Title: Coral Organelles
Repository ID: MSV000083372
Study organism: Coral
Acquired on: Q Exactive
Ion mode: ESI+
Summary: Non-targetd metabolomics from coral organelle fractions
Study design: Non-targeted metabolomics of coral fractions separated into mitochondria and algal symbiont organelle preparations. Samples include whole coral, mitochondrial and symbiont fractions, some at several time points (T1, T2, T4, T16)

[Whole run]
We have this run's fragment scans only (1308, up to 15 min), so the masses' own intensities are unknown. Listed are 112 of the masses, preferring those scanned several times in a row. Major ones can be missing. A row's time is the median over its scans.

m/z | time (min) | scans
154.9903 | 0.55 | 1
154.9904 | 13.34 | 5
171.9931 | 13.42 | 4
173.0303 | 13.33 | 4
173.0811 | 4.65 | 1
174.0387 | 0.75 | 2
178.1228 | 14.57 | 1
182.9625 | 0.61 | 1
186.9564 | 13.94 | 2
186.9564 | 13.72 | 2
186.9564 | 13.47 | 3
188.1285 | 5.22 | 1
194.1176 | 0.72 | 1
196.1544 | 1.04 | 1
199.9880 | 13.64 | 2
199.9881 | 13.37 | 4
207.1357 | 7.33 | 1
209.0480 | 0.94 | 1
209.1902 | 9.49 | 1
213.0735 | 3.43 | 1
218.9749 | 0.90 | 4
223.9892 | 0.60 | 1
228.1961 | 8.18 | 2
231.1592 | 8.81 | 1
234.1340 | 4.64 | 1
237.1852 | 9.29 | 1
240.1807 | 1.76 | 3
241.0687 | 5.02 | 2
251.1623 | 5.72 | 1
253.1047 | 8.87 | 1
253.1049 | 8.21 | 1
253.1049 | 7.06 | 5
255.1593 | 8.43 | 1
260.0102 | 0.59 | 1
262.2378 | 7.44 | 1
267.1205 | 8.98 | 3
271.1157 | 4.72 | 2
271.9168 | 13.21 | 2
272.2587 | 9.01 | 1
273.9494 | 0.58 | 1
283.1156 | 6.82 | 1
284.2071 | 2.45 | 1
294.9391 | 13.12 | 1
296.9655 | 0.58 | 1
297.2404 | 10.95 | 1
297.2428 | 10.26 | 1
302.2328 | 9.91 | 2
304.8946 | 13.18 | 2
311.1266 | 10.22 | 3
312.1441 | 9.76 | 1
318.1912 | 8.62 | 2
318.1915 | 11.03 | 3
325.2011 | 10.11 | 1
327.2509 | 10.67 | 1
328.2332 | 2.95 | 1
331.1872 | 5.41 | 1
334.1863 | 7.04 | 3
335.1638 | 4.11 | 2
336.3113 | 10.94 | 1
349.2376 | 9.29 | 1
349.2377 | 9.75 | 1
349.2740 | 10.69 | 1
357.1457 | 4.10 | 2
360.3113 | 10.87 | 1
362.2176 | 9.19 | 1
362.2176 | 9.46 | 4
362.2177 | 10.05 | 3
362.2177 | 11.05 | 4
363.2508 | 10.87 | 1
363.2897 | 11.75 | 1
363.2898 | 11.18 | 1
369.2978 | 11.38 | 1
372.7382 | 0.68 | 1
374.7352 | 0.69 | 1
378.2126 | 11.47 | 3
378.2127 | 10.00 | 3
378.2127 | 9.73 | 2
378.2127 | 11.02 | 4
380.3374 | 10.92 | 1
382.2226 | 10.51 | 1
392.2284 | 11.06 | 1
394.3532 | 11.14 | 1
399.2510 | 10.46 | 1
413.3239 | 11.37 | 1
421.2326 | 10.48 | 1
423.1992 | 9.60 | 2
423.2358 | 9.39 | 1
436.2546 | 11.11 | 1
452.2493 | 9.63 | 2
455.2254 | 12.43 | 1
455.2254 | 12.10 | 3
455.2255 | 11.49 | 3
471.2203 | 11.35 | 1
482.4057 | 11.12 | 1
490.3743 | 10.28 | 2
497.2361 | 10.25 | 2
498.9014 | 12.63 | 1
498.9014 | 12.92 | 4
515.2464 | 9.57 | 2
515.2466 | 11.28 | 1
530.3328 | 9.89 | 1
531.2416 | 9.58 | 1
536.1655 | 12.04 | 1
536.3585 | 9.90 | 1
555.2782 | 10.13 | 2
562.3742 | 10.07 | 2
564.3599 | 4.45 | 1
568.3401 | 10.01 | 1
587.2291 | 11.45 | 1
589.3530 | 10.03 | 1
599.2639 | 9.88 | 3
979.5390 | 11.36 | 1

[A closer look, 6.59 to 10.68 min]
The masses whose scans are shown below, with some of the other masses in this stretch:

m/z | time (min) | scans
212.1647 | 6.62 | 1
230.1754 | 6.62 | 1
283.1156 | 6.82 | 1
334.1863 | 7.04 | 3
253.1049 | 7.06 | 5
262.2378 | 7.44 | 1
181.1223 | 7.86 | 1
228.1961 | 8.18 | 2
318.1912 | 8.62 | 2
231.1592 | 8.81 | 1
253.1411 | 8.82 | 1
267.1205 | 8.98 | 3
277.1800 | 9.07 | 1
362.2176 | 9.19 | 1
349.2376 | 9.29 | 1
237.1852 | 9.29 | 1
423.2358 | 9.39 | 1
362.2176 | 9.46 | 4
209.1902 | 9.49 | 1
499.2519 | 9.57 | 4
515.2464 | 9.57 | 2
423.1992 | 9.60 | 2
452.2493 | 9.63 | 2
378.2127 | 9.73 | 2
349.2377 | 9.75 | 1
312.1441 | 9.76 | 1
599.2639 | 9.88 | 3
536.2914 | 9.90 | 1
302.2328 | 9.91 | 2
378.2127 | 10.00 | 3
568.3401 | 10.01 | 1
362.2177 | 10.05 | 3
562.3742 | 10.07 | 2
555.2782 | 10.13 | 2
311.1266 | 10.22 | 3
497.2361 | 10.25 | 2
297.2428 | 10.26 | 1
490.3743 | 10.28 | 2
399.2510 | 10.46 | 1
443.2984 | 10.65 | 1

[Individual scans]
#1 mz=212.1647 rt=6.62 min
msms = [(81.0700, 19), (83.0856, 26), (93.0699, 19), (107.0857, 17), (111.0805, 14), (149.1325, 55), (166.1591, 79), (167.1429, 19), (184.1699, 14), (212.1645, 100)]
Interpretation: Composition C12H22NO2+; not identified further.
Peak assignments: 212.1645: C12H22NO2+ (precursor); 184.1699: C11H22NO+ (CO lost); 167.1429: C11H19O+ (CH3NO lost); 166.1591: C11H20N+ (CH2O2 lost); 149.1325: C11H17+ (CH5NO2 lost); 111.0805: C7H11O+; 107.0857: C8H11+; 93.0699: C7H9+; 83.0856: C6H11+; 81.0700: C6H9+

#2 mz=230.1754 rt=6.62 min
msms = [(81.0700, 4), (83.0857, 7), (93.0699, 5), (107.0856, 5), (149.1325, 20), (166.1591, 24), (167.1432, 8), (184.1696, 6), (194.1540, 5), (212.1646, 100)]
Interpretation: Likely formula C12H23NO3 ([M+H]+, ion C12H24NO3+). Class: Fatty Acyls.
Chance of each structure for C12H23NO3 [M+H]+: 0.21 12-amino-12-oxododecanoic acid, NC(=O)CCCCCCCCCCC(=O)O (in silico); 0.79 something else
Peak assignments: 212.1646: C12H22NO2+ (H2O lost); 194.1540: C12H20NO+ (2 H2O lost); 184.1696: C11H22NO+ (CH2O2 lost); 167.1432: C11H19O+ (CH5NO2 lost); 166.1591: C11H20N+ (CH2O2 + H2O lost); 149.1325: C11H17+; 107.0856: C8H11+; 93.0699: C7H9+; 83.0857: C6H11+; 81.0700: C6H9+

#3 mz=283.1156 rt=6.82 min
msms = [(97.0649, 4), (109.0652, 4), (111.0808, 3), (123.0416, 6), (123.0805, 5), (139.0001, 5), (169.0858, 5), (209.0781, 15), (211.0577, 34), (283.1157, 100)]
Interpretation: Likely formula C12H20O6 ([M+Na]+, ion C12H20NaO6+).
Peak assignments: 283.1157: C12H20NaO6+ (precursor); 211.0577: C8H12NaO5+ (C4H8O lost); 209.0781: C9H14NaO4+ (C3H6O2 lost); 169.0858: C9H13O3+; 139.0001: C4H4NaO4+; 111.0808: C7H11O+; 109.0652: C7H9O+; 97.0649: C6H9O+

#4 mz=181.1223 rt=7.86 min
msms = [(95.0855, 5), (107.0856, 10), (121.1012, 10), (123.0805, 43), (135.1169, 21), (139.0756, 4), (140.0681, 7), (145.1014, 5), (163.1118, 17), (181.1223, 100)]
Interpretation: Composition C11H17O2+; not identified further.
Peak assignments: 181.1223: C11H17O2+ (precursor); 163.1118: C11H15O+ (H2O lost); 145.1014: C11H13+ (2 H2O lost); 139.0756: C8H11O2+ (C3H6 lost); 135.1169: C10H15+ (CH2O2 lost); 121.1012: C9H13+ (C2H4O2 lost); 107.0856: C8H11+ (C3H6O2 lost); 95.0855: C7H11+ (C4H6O2 lost)

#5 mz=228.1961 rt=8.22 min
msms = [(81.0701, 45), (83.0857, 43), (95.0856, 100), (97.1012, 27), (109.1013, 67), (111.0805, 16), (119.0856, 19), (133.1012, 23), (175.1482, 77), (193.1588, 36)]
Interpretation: Composition C13H26NO2+; not identified further. Class: Fatty Acyls.
Peak assignments: 193.1588: C13H21O+ (H2O + NH3 lost); 175.1482: C13H19+ (2 H2O + NH3 lost); 133.1012: C10H13+; 119.0856: C9H11+; 111.0805: C7H11O+; 109.1013: C8H13+; 97.1012: C7H13+; 95.0856: C7H11+; 83.0857: C6H11+; 81.0701: C6H9+

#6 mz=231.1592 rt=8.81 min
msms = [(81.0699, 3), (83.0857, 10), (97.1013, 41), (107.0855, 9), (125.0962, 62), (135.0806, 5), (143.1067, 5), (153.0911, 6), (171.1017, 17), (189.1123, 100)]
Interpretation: Likely formula C12H22O4 ([M+H]+, ion C12H23O4+). Class: Fatty Acyls.
Chance of each structure for C12H22O4 [M+H]+: 0.06 9-oxo-9-propan-2-yloxynonanoic acid, CC(C)OC(=O)CCCCCCCC(=O)O (in silico); 0.05 9-oxo-9-propoxynonanoic acid, CCCOC(=O)CCCCCCCC(=O)O (in silico); 0.89 something else
Peak assignments: 189.1123: C9H17O4+ (C3H6 lost); 171.1017: C9H15O3+ (C3H8O lost); 153.0911: C9H13O2+; 143.1067: C8H15O2+ (C4H8O2 lost); 135.0806: C9H11O+; 125.0962: C8H13O+; 107.0855: C8H11+; 97.1013: C7H13+; 83.0857: C6H11+

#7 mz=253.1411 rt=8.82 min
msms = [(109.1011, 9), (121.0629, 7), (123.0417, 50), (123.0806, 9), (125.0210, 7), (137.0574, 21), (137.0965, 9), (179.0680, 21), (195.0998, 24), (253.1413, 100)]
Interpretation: Comes out with scan 6, and the two masses fit one molecule, C12H22O4, as [M+H]+ there and [M+Na]+ here. That would make the ion C12H22NaO4+.
Peak assignments: 253.1413: C12H22NaO4+ (precursor); 195.0998: C9H16NaO3+ (C3H6O lost); 179.0680: C8H12NaO3+ (C4H10O lost); 137.0965: C9H13O+; 137.0574: C6H10NaO2+; 125.0210: C4H6NaO3+; 121.0629: C6H10NaO+; 109.1011: C8H13+

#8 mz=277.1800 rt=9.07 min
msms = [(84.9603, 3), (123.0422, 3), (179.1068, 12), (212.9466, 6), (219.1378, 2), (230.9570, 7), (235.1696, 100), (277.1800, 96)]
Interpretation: Composition C17H25O3+; not identified further.
Peak assignments: 277.1800: C17H25O3+ (precursor); 235.1696: C15H23O2+ (C2H2O lost); 179.1068: C11H15O2+ (C6H10O lost)

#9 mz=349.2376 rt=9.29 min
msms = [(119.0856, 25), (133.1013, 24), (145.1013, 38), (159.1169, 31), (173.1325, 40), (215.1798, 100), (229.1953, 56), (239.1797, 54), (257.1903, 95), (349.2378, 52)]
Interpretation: Composition C21H33O4+; not identified further.
Peak assignments: 349.2378: C21H33O4+ (precursor); 257.1903: C18H25O+ (C3H8O3 lost); 239.1797: C18H23+; 229.1953: C17H25+; 215.1798: C16H23+; 173.1325: C13H17+; 159.1169: C12H15+; 145.1013: C11H13+; 133.1013: C10H13+; 119.0856: C9H11+

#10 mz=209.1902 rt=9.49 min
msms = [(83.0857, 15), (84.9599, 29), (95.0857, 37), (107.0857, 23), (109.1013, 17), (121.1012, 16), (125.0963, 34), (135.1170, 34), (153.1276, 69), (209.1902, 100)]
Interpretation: Composition C14H25O+; not identified further.
Peak assignments: 209.1902: C14H25O+ (precursor); 153.1276: C10H17O+ (C4H8 lost); 135.1170: C10H15+ (C4H10O lost); 125.0963: C8H13O+ (C6H12 lost); 121.1012: C9H13+ (C5H12O lost); 109.1013: C8H13+; 107.0857: C8H11+; 95.0857: C7H11+; 83.0857: C6H11+

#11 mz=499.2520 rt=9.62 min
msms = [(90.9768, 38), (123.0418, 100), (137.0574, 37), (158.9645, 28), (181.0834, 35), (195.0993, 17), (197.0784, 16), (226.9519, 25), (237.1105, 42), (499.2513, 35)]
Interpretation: Tentative composition C23H40NaO10+.
Peak assignments: 499.2513: C23H40NaO10+ (precursor); 237.1105: C11H18NaO4+; 197.0784: C8H14NaO4+; 195.0993: C9H16NaO3+; 181.0834: C8H14NaO3+; 137.0574: C6H10NaO2+

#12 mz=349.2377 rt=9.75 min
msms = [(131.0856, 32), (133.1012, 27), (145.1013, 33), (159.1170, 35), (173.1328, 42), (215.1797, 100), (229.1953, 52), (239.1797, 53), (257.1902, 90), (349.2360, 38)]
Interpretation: Composition C21H33O4+; not identified further.
Peak assignments: 349.2360: C21H33O4+ (precursor); 257.1902: C18H25O+ (C3H8O3 lost); 239.1797: C18H23+; 229.1953: C17H25+; 215.1797: C16H23+; 173.1328: C13H17+; 159.1170: C12H15+; 145.1013: C11H13+; 133.1012: C10H13+; 131.0856: C10H11+

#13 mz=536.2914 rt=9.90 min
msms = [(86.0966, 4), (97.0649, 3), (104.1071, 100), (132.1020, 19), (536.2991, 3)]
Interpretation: Small ions: 132.1020 C6H14NO2+, 104.1071 C5H14NO+. Formula candidates: C21H46NO14+ 0.51; C34H38N3O3+ 0.22; C25H48NO7P2+ 0.20.

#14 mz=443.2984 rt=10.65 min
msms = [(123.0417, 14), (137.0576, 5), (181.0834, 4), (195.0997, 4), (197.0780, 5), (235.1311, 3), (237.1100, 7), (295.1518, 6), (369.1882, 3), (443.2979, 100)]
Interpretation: Not annotated.

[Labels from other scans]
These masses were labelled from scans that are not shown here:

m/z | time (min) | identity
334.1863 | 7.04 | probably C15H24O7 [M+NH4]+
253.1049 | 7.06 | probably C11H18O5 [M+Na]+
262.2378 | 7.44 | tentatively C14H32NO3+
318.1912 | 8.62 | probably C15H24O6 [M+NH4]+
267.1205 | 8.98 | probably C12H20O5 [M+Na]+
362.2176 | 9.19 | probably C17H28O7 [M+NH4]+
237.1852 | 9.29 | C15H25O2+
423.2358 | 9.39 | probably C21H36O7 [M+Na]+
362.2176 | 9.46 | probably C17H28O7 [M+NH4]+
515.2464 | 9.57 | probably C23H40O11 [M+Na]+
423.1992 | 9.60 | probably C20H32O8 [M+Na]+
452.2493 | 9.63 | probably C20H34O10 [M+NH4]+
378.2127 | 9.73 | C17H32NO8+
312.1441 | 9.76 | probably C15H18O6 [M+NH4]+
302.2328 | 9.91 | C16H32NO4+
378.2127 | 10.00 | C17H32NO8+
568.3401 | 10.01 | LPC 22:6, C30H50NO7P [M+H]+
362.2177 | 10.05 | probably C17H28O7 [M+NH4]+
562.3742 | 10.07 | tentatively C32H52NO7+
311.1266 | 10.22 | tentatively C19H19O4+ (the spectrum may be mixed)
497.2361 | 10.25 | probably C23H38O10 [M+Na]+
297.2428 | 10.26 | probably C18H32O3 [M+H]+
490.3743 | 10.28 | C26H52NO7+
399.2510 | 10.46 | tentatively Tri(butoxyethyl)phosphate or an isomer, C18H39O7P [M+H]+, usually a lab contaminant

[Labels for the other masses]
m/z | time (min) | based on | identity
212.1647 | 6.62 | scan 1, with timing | probably [M+H-H2O]+ of the molecule that gives 230.1754 (C12H23NO3)
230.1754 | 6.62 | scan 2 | probably C12H23NO3 [M+H]+
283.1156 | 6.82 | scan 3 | probably C12H20O6 [M+Na]+
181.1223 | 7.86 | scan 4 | C11H17O2+
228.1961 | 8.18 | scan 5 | C13H26NO2+
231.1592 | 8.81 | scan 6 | probably C12H22O4 [M+H]+
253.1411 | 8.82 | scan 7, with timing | probably [M+Na]+ of the molecule that gives 231.1592 (C12H22O4)
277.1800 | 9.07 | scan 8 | C17H25O3+
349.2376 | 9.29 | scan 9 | C21H33O4+
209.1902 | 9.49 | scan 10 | C14H25O+
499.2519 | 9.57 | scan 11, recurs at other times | tentatively C23H40NaO10+ (perhaps background, or a peak's tail)
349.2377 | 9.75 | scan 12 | C21H33O4+
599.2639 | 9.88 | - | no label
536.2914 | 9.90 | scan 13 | no label
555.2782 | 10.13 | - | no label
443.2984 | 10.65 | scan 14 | no label

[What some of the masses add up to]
- At 6.62 min, 2 masses probably come from one molecule, C12H23NO3: 230.1754 [M+H]+ and 212.1647 [M+H-H2O]+.
- At 8.81 min, 2 masses probably come from one molecule, C12H22O4: 231.1592 [M+H]+ and 253.1411 [M+Na]+.